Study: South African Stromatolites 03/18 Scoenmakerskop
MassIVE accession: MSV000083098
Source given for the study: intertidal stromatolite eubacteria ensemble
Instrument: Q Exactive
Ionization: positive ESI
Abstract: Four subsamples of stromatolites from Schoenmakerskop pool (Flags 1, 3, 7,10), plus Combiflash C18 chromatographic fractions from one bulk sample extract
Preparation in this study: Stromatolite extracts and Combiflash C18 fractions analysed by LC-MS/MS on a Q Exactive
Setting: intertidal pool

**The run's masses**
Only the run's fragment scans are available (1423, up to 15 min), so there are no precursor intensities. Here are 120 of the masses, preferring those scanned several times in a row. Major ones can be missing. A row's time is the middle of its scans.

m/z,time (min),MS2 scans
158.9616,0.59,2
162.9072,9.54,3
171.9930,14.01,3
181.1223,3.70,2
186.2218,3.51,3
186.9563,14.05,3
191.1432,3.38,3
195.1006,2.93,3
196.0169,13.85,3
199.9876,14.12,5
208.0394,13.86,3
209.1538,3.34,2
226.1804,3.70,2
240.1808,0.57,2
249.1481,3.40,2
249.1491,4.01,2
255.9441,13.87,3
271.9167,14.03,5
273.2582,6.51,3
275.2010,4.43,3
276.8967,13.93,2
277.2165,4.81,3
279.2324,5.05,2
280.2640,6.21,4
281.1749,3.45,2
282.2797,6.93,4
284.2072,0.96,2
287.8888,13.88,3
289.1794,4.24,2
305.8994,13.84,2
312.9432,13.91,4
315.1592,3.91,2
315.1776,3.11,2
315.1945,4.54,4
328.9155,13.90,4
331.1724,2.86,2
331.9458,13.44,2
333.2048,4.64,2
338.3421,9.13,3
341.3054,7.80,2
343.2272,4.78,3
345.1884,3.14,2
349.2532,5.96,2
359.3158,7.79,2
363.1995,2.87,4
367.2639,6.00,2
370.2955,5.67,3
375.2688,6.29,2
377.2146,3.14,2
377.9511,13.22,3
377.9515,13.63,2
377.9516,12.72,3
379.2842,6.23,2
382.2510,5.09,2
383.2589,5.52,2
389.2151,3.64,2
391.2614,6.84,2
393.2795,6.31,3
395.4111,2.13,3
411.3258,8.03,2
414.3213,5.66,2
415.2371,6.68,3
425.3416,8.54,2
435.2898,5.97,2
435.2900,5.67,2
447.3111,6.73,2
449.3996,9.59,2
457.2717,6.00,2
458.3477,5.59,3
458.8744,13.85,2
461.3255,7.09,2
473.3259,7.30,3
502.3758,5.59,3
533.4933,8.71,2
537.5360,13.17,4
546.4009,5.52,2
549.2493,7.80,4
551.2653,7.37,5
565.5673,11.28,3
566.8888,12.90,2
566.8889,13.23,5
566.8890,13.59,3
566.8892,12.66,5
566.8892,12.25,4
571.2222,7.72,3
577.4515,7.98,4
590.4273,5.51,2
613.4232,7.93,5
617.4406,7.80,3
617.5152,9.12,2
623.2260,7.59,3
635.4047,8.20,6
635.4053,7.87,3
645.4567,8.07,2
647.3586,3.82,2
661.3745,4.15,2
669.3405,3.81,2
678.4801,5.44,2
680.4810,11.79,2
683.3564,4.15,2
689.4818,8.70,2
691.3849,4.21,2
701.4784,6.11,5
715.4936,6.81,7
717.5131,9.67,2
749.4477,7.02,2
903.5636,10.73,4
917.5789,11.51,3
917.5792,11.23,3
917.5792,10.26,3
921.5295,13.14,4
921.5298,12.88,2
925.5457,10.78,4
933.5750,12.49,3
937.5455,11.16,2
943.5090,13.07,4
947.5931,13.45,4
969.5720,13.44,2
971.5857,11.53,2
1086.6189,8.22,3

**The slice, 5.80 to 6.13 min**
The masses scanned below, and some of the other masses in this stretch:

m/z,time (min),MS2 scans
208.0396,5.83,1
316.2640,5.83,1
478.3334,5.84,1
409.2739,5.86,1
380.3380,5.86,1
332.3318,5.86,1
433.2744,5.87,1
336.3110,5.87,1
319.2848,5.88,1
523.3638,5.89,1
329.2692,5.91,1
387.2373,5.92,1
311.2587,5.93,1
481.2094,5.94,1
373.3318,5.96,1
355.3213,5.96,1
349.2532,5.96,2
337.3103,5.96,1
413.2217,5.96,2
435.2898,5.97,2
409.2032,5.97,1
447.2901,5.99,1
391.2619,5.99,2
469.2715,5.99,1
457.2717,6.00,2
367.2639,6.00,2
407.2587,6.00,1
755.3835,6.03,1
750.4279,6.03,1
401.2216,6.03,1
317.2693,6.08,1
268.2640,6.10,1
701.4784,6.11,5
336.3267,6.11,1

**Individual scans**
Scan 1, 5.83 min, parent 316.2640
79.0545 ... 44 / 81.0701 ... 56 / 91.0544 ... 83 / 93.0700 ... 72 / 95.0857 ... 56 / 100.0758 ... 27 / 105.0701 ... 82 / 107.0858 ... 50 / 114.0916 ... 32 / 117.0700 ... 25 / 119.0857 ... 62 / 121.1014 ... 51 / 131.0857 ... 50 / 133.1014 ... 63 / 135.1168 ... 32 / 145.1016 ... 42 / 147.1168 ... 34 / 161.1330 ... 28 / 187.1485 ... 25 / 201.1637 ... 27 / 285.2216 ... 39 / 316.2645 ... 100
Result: Ion formula probably C21H34NO+.
Assigned peaks: 79.0545: C6H7+ | 81.0701: C6H9+ | 91.0544: C7H7+ | 93.0700: C7H9+ | 95.0857: C7H11+ | 100.0758: C5H10NO+ | 105.0701: C8H9+ | 107.0858: C8H11+ | 114.0916: C6H12NO+ | 117.0700: C9H9+ | 119.0857: C9H11+ | 121.1014: C9H13+ | 131.0857: C10H11+ | 133.1014: C10H13+ | 135.1168: C10H15+ | 145.1016: C11H13+ | 147.1168: C11H15+ | 161.1330: C12H17+ | 187.1485: C14H19+ | 201.1637: C15H21+ | 285.2216: C20H29O+ (loss of CH5N) | 316.2645: C21H34NO+ (precursor)

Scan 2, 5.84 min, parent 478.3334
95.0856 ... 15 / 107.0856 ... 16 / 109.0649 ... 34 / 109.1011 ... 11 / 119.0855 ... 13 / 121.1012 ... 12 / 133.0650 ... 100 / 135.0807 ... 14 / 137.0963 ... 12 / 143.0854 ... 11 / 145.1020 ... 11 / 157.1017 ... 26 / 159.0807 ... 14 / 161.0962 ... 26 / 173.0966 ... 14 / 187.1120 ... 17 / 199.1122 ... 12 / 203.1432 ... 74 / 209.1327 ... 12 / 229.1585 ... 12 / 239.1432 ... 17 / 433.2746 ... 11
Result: Precursor loses C2H7N to 433.2746. Tentative formulas, best first: C31H44NO3+ 0.61. Assuming C31H44NO3+: assigned product ions: 433.2746 C29H37O3+, 239.1432 C17H19O+, 229.1585 C16H21O+, 209.1327 C16H17+, 203.1432 C14H19O+, 199.1122 C14H15O+, 187.1120 C13H15O+, 173.0966 C12H13O+, 161.0962 C11H13O+, 159.0807 C11H11O+, 157.1017 C12H13+, 145.1020 C11H13+, 143.0854 C11H11+, 137.0963 C9H13O+, 135.0807 C9H11O+, 133.0650 C9H9O+, 121.1012 C9H13+, 119.0855 C9H11+, 109.1011 C8H13+, 109.0649 C7H9O+, 107.0856 C8H11+, 95.0856 C7H11+.

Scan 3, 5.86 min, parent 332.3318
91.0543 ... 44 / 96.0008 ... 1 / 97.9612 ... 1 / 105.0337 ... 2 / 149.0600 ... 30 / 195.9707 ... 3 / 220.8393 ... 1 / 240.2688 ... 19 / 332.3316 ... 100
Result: Ion formula C23H42N+; adduct and structure open. Class: Benzene and substituted derivatives.
Assigned peaks: 91.0543: C7H7+ | 240.2688: C16H34N+ (loss of C7H8) | 332.3316: C23H42N+ (precursor)

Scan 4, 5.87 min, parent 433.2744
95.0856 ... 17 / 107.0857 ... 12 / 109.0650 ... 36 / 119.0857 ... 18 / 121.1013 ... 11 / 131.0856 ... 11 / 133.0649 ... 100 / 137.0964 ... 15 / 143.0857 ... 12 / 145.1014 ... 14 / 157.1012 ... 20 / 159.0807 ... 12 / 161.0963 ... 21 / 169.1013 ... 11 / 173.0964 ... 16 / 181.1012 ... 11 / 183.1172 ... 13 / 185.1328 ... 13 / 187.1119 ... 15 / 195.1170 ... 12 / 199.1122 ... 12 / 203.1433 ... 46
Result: Ion formula C29H37O3+; adduct and structure open.
Assigned peaks: 95.0856: C7H11+ | 107.0857: C8H11+ | 109.0650: C7H9O+ | 119.0857: C9H11+ | 121.1013: C9H13+ | 131.0856: C10H11+ | 133.0649: C9H9O+ | 137.0964: C9H13O+ | 143.0857: C11H11+ | 145.1014: C11H13+ | 157.1012: C12H13+ | 159.0807: C11H11O+ | 161.0963: C11H13O+ | 169.1013: C13H13+ | 173.0964: C12H13O+ | 181.1012: C14H13+ | 183.1172: C14H15+ | 185.1328: C14H17+ | 187.1119: C13H15O+ | 195.1170: C15H15+ | 199.1122: C14H15O+ | 203.1433: C14H19O+

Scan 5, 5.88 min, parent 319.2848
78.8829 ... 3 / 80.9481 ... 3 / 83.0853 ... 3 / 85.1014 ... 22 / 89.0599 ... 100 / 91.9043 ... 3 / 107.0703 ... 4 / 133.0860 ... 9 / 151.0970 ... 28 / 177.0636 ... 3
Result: Tentative: Triethylene Glycol Monododecyl Ether (C18H38O4, [M+H]+), CCCCCCCCCCCCOCCOCCOCCO, or a close isomer. The spectrum does not place double bonds or branches.
Assigned peaks: 85.1014: C6H13+ | 107.0703: C4H11O3+ | 151.0970: C6H15O4+

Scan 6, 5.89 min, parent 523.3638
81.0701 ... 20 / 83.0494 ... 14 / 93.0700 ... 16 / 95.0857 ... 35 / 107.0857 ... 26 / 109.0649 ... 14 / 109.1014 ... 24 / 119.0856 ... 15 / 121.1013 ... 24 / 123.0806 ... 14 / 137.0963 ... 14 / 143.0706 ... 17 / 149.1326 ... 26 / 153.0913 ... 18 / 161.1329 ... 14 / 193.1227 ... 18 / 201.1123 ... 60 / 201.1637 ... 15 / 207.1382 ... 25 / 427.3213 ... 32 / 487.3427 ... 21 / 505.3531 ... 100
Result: Ion formula C30H51O7+; adduct and structure open.
Assigned peaks: 81.0701: C6H9+ | 83.0494: C5H7O+ | 93.0700: C7H9+ | 95.0857: C7H11+ | 107.0857: C8H11+ | 109.0649: C7H9O+ | 109.1014: C8H13+ | 119.0856: C9H11+ | 121.1013: C9H13+ | 123.0806: C8H11O+ | 137.0963: C9H13O+ | 143.0706: C7H11O3+ | 149.1326: C11H17+ | 153.0913: C9H13O2+ | 161.1329: C12H17+ | 193.1227: C12H17O2+ | 201.1123: C10H17O4+ | 201.1637: C15H21+ | 207.1382: C13H19O2+ | 427.3213: C28H43O3+ | 487.3427: C30H47O5+ (loss of 2 H2O) | 505.3531: C30H49O6+ (loss of H2O)

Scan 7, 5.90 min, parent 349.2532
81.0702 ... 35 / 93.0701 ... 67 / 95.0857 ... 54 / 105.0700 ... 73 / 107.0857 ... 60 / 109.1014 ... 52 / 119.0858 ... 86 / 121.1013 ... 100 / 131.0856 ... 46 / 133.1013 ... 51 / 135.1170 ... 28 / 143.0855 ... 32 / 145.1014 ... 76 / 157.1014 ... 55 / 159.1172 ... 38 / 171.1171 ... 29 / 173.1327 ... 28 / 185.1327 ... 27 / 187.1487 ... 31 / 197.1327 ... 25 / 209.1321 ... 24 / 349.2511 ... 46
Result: Ion formula C25H33O+; adduct and structure open.
Assigned peaks: 81.0702: C6H9+ | 93.0701: C7H9+ | 95.0857: C7H11+ | 105.0700: C8H9+ | 107.0857: C8H11+ | 109.1014: C8H13+ | 119.0858: C9H11+ | 121.1013: C9H13+ | 131.0856: C10H11+ | 133.1013: C10H13+ | 135.1170: C10H15+ | 143.0855: C11H11+ | 145.1014: C11H13+ | 157.1014: C12H13+ | 159.1172: C12H15+ | 171.1171: C13H15+ | 173.1327: C13H17+ | 185.1327: C14H17+ | 187.1487: C14H19+ | 197.1327: C15H17+ | 209.1321: C16H17+ | 349.2511: C25H33O+ (precursor)

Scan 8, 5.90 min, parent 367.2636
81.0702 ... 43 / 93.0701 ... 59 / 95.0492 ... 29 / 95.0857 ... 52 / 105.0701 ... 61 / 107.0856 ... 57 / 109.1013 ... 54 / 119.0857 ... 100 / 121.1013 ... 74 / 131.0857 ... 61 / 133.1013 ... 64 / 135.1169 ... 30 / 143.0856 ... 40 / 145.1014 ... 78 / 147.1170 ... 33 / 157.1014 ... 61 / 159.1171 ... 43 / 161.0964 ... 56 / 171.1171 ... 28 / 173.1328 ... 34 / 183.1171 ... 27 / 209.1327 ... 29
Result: Ion formula C25H35O2+; adduct and structure open. Class: Prenol lipids.
Chance of each structure: 0.19 CC(C=O)=CC=CC=C(C)C=CC=C(C)C=CC1C(C)=CC(O)CC1(C)C as [M+H]+ | 0.08 CC(C=O)=CC=CC=C(C)C=CC=C(C)C=CC1(O)C(C)(C)CCCC1(C)O as [M+H-H2O]+ | 0.73 other
Assigned peaks: 81.0702: C6H9+ | 93.0701: C7H9+ | 95.0492: C6H7O+ | 95.0857: C7H11+ | 105.0701: C8H9+ | 107.0856: C8H11+ | 109.1013: C8H13+ | 119.0857: C9H11+ | 121.1013: C9H13+ | 131.0857: C10H11+ | 133.1013: C10H13+ | 135.1169: C10H15+ | 143.0856: C11H11+ | 145.1014: C11H13+ | 147.1170: C11H15+ | 157.1014: C12H13+ | 159.1171: C12H15+ | 161.0964: C11H13O+ | 171.1171: C13H15+ | 173.1328: C13H17+ | 183.1171: C14H15+ | 209.1327: C16H17+

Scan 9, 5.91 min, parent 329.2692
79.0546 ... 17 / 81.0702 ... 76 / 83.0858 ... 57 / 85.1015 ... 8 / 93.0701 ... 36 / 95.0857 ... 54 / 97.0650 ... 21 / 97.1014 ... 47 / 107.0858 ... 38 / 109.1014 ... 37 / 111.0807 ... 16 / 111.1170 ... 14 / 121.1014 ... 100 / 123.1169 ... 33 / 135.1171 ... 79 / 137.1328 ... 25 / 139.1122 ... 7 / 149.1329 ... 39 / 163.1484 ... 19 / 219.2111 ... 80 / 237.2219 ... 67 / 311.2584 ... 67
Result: Likely formula C19H36O4 ([M+H]+, ion C19H37O4+). Class: Glycerolipids.
Assigned peaks: 79.0546: C6H7+ | 81.0702: C6H9+ | 83.0858: C6H11+ | 85.1015: C6H13+ | 93.0701: C7H9+ | 95.0857: C7H11+ | 97.0650: C6H9O+ | 97.1014: C7H13+ | 107.0858: C8H11+ | 109.1014: C8H13+ | 111.0807: C7H11O+ | 111.1170: C8H15+ | 121.1014: C9H13+ | 123.1169: C9H15+ | 135.1171: C10H15+ | 137.1328: C10H17+ | 139.1122: C9H15O+ | 149.1329: C11H17+ | 163.1484: C12H19+ | 219.2111: C16H27+ | 237.2219: C16H29O+ (loss of C3H8O3) | 311.2584: C19H35O3+ (loss of H2O)

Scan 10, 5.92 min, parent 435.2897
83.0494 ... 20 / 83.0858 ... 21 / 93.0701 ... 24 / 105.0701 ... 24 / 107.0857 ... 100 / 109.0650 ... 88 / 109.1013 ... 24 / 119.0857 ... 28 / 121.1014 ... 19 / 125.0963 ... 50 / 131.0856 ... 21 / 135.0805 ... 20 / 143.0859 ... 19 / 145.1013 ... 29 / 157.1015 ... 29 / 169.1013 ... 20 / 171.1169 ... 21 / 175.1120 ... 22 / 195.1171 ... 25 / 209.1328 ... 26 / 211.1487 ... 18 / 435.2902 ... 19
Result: Ion formula C29H39O3+; adduct and structure open.
Assigned peaks: 83.0494: C5H7O+ | 83.0858: C6H11+ | 93.0701: C7H9+ | 105.0701: C8H9+ | 107.0857: C8H11+ | 109.0650: C7H9O+ | 109.1013: C8H13+ | 119.0857: C9H11+ | 121.1014: C9H13+ | 125.0963: C8H13O+ | 131.0856: C10H11+ | 135.0805: C9H11O+ | 143.0859: C11H11+ | 145.1013: C11H13+ | 157.1015: C12H13+ | 169.1013: C13H13+ | 171.1169: C13H15+ | 175.1120: C12H15O+ | 195.1171: C15H15+ | 209.1328: C16H17+ | 211.1487: C16H19+ | 435.2902: C29H39O3+ (precursor)

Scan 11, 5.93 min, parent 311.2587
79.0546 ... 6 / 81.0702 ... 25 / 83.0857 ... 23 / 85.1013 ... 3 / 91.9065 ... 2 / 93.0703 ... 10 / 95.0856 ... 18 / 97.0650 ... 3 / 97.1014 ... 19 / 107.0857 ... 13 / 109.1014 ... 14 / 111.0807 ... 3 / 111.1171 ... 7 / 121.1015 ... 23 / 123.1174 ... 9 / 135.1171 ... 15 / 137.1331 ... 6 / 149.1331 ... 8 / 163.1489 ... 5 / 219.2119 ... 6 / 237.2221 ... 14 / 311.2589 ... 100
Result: Elutes with scan 9, and the two masses fit one molecule, C19H36O4, as [M+H]+ there and [M+H-H2O]+ here. So this ion is probably C19H35O3+.
Assigned peaks: 79.0546: C6H7+ | 81.0702: C6H9+ | 83.0857: C6H11+ | 85.1013: C6H13+ | 93.0703: C7H9+ | 95.0856: C7H11+ | 97.0650: C6H9O+ | 97.1014: C7H13+ | 107.0857: C8H11+ | 109.1014: C8H13+ | 111.0807: C7H11O+ | 111.1171: C8H15+ | 121.1015: C9H13+ | 123.1174: C9H15+ | 135.1171: C10H15+ | 137.1331: C10H17+ | 149.1331: C11H17+ | 163.1489: C12H19+ | 219.2119: C16H27+ (loss of C3H8O3) | 237.2221: C16H29O+ (loss of C3H6O2) | 311.2589: C19H35O3+ (precursor)

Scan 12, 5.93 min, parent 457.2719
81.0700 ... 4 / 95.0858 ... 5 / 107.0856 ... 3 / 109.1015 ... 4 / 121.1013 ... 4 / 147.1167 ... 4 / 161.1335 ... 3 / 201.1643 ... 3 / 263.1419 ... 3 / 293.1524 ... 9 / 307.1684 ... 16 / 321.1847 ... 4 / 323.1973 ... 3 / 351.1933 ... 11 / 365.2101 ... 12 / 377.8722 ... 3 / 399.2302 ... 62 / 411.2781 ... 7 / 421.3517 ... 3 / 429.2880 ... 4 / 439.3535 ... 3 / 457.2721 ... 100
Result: Ion formula C29H38NaO3+; adduct and structure open. This ion alone may not settle the call.
Assigned peaks: 81.0700: C6H9+ | 95.0858: C7H11+ | 107.0856: C8H11+ | 109.1015: C8H13+ | 121.1013: C9H13+ | 147.1167: C11H15+ | 161.1335: C12H17+ | 201.1643: C15H21+ | 263.1419: C17H20NaO+ | 293.1524: C18H22NaO2+ | 307.1684: C19H24NaO2+ | 321.1847: C22H25O2+ | 351.1933: C21H28NaO3+ | 365.2101: C22H30NaO3+ (loss of C7H8) | 399.2302: C26H32NaO2+ (loss of C3H6O) | 457.2721: C29H38NaO3+ (precursor)

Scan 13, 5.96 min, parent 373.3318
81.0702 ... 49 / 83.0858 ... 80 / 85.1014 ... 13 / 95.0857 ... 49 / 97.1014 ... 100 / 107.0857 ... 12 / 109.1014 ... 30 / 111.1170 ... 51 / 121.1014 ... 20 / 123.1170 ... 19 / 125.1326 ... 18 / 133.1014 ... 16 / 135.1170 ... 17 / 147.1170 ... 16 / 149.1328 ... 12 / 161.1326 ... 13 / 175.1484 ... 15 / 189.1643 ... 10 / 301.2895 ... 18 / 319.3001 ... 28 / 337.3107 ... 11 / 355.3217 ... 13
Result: [M+H]+ of C22H44O4; a weak lead is 11,14-dihydroxydocosanoic acid, CCCCCCCCC(O)CCC(O)CCCCCCCCCC(=O)O or something close to it. Class: Fatty Acyls.
Assigned peaks: 81.0702: C6H9+ | 83.0858: C6H11+ | 85.1014: C6H13+ | 95.0857: C7H11+ | 97.1014: C7H13+ | 107.0857: C8H11+ | 109.1014: C8H13+ | 111.1170: C8H15+ | 121.1014: C9H13+ | 123.1170: C9H15+ | 125.1326: C9H17+ | 133.1014: C10H13+ | 135.1170: C10H15+ | 147.1170: C11H15+ | 149.1328: C11H17+ | 161.1326: C12H17+ | 175.1484: C13H19+ | 189.1643: C14H21+ | 301.2895: C22H37+ | 319.3001: C22H39O+ (loss of 3 H2O) | 337.3107: C22H41O2+ (loss of 2 H2O) | 355.3217: C22H43O3+ (loss of H2O)

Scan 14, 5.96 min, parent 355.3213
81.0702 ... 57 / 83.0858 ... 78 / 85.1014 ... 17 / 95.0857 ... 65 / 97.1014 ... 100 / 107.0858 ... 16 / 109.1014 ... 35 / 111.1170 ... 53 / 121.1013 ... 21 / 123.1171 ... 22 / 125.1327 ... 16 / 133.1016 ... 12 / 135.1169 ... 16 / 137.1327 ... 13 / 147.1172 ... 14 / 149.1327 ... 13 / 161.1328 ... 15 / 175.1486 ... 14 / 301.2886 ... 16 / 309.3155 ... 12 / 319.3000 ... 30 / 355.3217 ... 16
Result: Comes out with scan 13, and together they fit one molecule, C22H44O4, as [M+H]+ there and [M+H-H2O]+ here. So this ion is probably C22H43O3+.
Assigned peaks: 81.0702: C6H9+ | 83.0858: C6H11+ | 85.1014: C6H13+ | 95.0857: C7H11+ | 97.1014: C7H13+ | 107.0858: C8H11+ | 109.1014: C8H13+ | 111.1170: C8H15+ | 121.1013: C9H13+ | 123.1171: C9H15+ | 125.1327: C9H17+ | 135.1169: C10H15+ | 137.1327: C10H17+ | 149.1327: C11H17+ | 319.3000: C22H39O+ (loss of 2 H2O) | 355.3217: C22H43O3+ (precursor)

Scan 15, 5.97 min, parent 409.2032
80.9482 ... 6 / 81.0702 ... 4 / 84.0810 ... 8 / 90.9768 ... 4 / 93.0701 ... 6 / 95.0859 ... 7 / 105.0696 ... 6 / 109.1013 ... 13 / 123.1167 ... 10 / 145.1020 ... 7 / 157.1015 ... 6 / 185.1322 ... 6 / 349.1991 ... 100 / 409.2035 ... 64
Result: Low-mass fragments fit 157.1015 C12H13+, 145.1020 C11H13+, 123.1167 C9H15+, 109.1013 C8H13+, 105.0696 C8H9+, 95.0859 C7H11+, 93.0701 C7H9+, 84.0810 C5H10N+.

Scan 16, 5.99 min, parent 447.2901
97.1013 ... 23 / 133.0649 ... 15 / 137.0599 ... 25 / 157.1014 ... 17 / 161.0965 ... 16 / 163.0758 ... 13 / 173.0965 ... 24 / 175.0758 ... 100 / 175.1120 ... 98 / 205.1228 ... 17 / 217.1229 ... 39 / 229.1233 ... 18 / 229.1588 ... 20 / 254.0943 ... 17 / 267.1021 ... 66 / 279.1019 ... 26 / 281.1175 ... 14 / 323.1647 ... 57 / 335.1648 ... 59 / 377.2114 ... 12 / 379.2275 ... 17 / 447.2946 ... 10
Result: Likely formula C30H38O3 ([M+H]+, ion C30H39O3+).
Assigned peaks: 97.1013: C7H13+ | 133.0649: C9H9O+ | 137.0599: C8H9O2+ | 157.1014: C12H13+ | 161.0965: C11H13O+ | 163.0758: C10H11O2+ | 173.0965: C12H13O+ | 175.0758: C11H11O2+ | 175.1120: C12H15O+ | 205.1228: C13H17O2+ | 217.1229: C14H17O2+ | 229.1233: C15H17O2+ | 229.1588: C16H21O+ | 254.0943: C16H14O3+• | 267.1021: C17H15O3+ | 279.1019: C18H15O3+ | 281.1175: C18H17O3+ | 323.1647: C21H23O3+ | 335.1648: C22H23O3+ | 377.2114: C25H29O3+ (loss of C5H10) | 379.2275: C25H31O3+ (loss of C5H8) | 447.2946: C30H39O3+ (precursor)

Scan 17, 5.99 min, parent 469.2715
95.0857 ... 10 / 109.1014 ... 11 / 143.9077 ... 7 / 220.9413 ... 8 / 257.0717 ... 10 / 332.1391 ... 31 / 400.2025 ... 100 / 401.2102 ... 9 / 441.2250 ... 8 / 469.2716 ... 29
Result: Comes out with scan 16, and together they fit one molecule, C30H38O3, as [M+H]+ there and [M+Na]+ here. That would make the ion C30H38NaO3+.
Assigned peaks: 95.0857: C7H11+ | 109.1014: C8H13+ | 332.1391: C20H21NaO3+• | 400.2025: C25H29NaO3+• | 401.2102: C25H30NaO3+ (loss of C5H8) | 469.2716: C30H38NaO3+ (precursor)

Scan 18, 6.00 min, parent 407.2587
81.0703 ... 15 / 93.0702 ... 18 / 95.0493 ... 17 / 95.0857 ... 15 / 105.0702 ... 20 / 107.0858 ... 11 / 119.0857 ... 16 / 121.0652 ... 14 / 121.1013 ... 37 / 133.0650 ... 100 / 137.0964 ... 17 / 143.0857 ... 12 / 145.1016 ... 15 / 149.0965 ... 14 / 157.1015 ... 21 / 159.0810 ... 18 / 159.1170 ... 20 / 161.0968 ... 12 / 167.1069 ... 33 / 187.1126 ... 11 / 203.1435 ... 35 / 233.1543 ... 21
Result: Ion formula C27H35O3+; adduct and structure open. Class: Prenol lipids.
Assigned peaks: 81.0703: C6H9+ | 93.0702: C7H9+ | 95.0493: C6H7O+ | 95.0857: C7H11+ | 105.0702: C8H9+ | 107.0858: C8H11+ | 119.0857: C9H11+ | 121.0652: C8H9O+ | 121.1013: C9H13+ | 133.0650: C9H9O+ | 137.0964: C9H13O+ | 143.0857: C11H11+ | 145.1016: C11H13+ | 149.0965: C10H13O+ | 157.1015: C12H13+ | 159.0810: C11H11O+ | 159.1170: C12H15+ | 161.0968: C11H13O+ | 167.1069: C10H15O2+ | 187.1126: C13H15O+ | 203.1435: C14H19O+ | 233.1543: C15H21O2+

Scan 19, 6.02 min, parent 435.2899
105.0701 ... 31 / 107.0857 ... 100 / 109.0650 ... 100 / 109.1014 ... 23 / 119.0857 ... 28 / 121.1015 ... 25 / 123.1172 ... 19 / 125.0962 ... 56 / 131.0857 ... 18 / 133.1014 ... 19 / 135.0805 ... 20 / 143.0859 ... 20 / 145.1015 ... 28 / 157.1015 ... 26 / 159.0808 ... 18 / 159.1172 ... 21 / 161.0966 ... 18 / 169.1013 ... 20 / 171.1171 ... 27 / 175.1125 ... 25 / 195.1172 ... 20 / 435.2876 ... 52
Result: Ion formula C29H39O3+; adduct and structure open.
Assigned peaks: 105.0701: C8H9+ | 107.0857: C8H11+ | 109.0650: C7H9O+ | 109.1014: C8H13+ | 119.0857: C9H11+ | 121.1015: C9H13+ | 123.1172: C9H15+ | 125.0962: C8H13O+ | 131.0857: C10H11+ | 133.1014: C10H13+ | 135.0805: C9H11O+ | 143.0859: C11H11+ | 145.1015: C11H13+ | 157.1015: C12H13+ | 159.0808: C11H11O+ | 159.1172: C12H15+ | 161.0966: C11H13O+ | 169.1013: C13H13+ | 171.1171: C13H15+ | 175.1125: C12H15O+ | 195.1172: C15H15+ | 435.2876: C29H39O3+ (precursor)

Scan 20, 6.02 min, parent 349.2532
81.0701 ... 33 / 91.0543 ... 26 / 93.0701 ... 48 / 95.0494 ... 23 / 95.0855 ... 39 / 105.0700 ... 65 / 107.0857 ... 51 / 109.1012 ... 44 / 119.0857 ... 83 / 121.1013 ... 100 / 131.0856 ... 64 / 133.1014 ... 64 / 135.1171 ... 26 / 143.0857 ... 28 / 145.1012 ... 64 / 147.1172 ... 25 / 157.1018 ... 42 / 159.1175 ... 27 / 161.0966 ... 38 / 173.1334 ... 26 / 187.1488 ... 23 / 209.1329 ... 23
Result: Ion formula C25H33O+; adduct and structure open.
Assigned peaks: 81.0701: C6H9+ | 91.0543: C7H7+ | 93.0701: C7H9+ | 95.0494: C6H7O+ | 95.0855: C7H11+ | 105.0700: C8H9+ | 107.0857: C8H11+ | 109.1012: C8H13+ | 119.0857: C9H11+ | 121.1013: C9H13+ | 131.0856: C10H11+ | 133.1014: C10H13+ | 135.1171: C10H15+ | 143.0857: C11H11+ | 145.1012: C11H13+ | 147.1172: C11H15+ | 157.1018: C12H13+ | 159.1175: C12H15+ | 161.0966: C11H13O+ | 173.1334: C13H17+ | 187.1488: C14H19+ | 209.1329: C16H17+

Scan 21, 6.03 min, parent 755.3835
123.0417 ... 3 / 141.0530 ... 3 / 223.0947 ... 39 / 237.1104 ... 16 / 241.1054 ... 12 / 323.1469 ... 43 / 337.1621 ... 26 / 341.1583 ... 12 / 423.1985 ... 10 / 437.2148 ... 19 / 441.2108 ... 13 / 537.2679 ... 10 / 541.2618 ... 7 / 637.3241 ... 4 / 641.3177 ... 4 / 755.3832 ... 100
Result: Likely formula C36H60O15 ([M+Na]+, ion C36H60NaO15+). Class: Carboxylic acids and derivatives.
Chance of each structure for C36H60O15 [M+Na]+: 0.14 COC(=O)C(OC(=O)C(OC(=O)C(OC(=O)C(OC(=O)C(OC(=O)C(OC(=O)C(O)C(C)C)C(C)C)C(C)C)C(C)C)C(C)C)C(C)C)C(C)C (in silico) | 0.86 other
Assigned peaks: 123.0417: C5H8NaO2+ | 141.0530: C5H10NaO3+ | 223.0947: C10H16NaO4+ | 237.1104: C11H18NaO4+ | 241.1054: C10H18NaO5+ | 323.1469: C15H24NaO6+ | 337.1621: C16H26NaO6+ | 341.1583: C15H26NaO7+ | 423.1985: C20H32NaO8+ | 437.2148: C21H34NaO8+ | 441.2108: C20H34NaO9+ | 537.2679: C26H42NaO10+ | 541.2618: C25H42NaO11+ | 637.3241: C33H49O12+ | 755.3832: C36H60NaO15+ (precursor)

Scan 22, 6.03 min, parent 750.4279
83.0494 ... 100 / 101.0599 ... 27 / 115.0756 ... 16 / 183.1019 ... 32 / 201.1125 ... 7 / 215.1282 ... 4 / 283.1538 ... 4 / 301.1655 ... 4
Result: Appears at about the same time as scan 21, and the two masses fit one molecule, C36H60O15, as [M+Na]+ there and [M+NH4]+ here. The ion is then C36H64NO15+.
Assigned peaks: 83.0494: C5H7O+ | 101.0599: C5H9O2+ | 115.0756: C6H11O2+ | 183.1019: C10H15O3+ | 201.1125: C10H17O4+

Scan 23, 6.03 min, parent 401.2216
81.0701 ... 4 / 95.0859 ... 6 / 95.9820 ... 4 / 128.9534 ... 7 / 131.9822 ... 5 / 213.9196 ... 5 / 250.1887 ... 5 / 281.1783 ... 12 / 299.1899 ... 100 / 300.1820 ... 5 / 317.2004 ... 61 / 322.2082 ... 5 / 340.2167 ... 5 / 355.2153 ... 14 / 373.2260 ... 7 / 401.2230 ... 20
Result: Precursor loses CH2O2 to 355.2153. Low-mass fragments fit 95.0859 C7H11+.

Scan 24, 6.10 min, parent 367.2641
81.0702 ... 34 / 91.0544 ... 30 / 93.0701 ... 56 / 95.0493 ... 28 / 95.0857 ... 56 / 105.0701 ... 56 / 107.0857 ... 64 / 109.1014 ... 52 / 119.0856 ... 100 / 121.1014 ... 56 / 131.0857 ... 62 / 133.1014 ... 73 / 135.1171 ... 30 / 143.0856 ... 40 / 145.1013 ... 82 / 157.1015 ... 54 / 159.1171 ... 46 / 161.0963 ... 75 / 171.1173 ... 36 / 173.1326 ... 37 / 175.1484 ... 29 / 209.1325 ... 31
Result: Ion formula C25H35O2+; adduct and structure open. Class: Prenol lipids.
Chance of each structure: 0.19 CC(C=O)=CC=CC=C(C)C=CC=C(C)C=CC1C(C)=CC(O)CC1(C)C as [M+H]+ | 0.08 CC(C=O)=CC=CC=C(C)C=CC=C(C)C=CC1(O)C(C)(C)CCCC1(C)O as [M+H-H2O]+ | 0.73 other
Assigned peaks: 81.0702: C6H9+ | 91.0544: C7H7+ | 93.0701: C7H9+ | 95.0493: C6H7O+ | 95.0857: C7H11+ | 105.0701: C8H9+ | 107.0857: C8H11+ | 109.1014: C8H13+ | 119.0856: C9H11+ | 121.1014: C9H13+ | 131.0857: C10H11+ | 133.1014: C10H13+ | 135.1171: C10H15+ | 143.0856: C11H11+ | 145.1013: C11H13+ | 157.1015: C12H13+ | 159.1171: C12H15+ | 161.0963: C11H13O+ | 171.1173: C13H15+ | 173.1326: C13H17+ | 175.1484: C13H19+ | 209.1325: C16H17+

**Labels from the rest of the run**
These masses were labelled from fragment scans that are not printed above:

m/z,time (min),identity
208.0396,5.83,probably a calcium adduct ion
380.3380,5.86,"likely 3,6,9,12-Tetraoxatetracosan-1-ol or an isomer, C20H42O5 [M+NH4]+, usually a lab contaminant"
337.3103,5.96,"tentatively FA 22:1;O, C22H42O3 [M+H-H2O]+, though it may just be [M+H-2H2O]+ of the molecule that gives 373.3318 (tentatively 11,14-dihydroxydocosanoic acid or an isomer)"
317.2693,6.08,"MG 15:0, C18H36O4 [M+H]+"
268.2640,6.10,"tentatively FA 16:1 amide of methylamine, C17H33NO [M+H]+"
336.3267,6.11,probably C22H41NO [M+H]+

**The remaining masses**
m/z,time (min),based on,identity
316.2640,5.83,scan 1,tentatively C21H34NO+
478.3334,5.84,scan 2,not assigned
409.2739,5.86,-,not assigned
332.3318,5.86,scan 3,C23H42N+
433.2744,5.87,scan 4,C29H37O3+
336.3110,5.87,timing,"probably [M+NH4]+ of the molecule that gives 319.2848 (tentatively Triethylene Glycol Monododecyl Ether or an isomer), usually a lab contaminant"
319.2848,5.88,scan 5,"tentatively Triethylene Glycol Monododecyl Ether or an isomer, C18H38O4 [M+H]+, usually a lab contaminant"
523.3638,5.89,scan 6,C30H51O7+
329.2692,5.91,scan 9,probably C19H36O4 [M+H]+
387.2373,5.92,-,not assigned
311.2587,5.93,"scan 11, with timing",probably [M+H-H2O]+ of the molecule that gives 329.2692 (C19H36O4)
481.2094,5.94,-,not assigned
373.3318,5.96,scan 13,"tentatively 11,14-dihydroxydocosanoic acid or an isomer, C22H44O4 [M+H]+"
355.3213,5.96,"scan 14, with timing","probably [M+H-H2O]+ of the molecule that gives 373.3318 (tentatively 11,14-dihydroxydocosanoic acid or an isomer)"
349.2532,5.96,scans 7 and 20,C25H33O+
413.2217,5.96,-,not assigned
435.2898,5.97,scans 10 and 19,C29H39O3+
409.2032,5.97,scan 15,not assigned
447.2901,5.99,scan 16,probably C30H38O3 [M+H]+
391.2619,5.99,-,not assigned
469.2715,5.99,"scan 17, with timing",probably [M+Na]+ of the molecule that gives 447.2901 (C30H38O3)
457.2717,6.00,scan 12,probably C29H38NaO3+
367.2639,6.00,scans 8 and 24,C25H35O2+
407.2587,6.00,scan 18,C27H35O3+
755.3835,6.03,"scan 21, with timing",probably [M+Na]+ of the molecule that gives 750.4279 (C36H60O15)
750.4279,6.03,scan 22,probably C36H60O15 [M+NH4]+
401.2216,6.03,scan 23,not assigned
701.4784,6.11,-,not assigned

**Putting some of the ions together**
- At 5.88 min, 2 masses probably come from one molecule, tentatively Triethylene Glycol Monododecyl Ether or an isomer (C18H38O4), usually a lab contaminant: 319.2848 [M+H]+ and 336.3110 [M+NH4]+.
- At 5.91 min, 2 masses probably come from one molecule, C19H36O4: 329.2692 [M+H]+ and 311.2587 [M+H-H2O]+.
- At 5.96 min, 2 masses probably come from one molecule, tentatively 11,14-dihydroxydocosanoic acid or an isomer (C22H44O4): 373.3318 [M+H]+ and 355.3213 [M+H-H2O]+.
- At 5.99 min, 2 masses probably come from one molecule, C30H38O3: 447.2901 [M+H]+ and 469.2715 [M+Na]+.
- At 6.03 min, 2 masses probably come from one molecule, C36H60O15: 750.4279 [M+NH4]+ and 755.3835 [M+Na]+.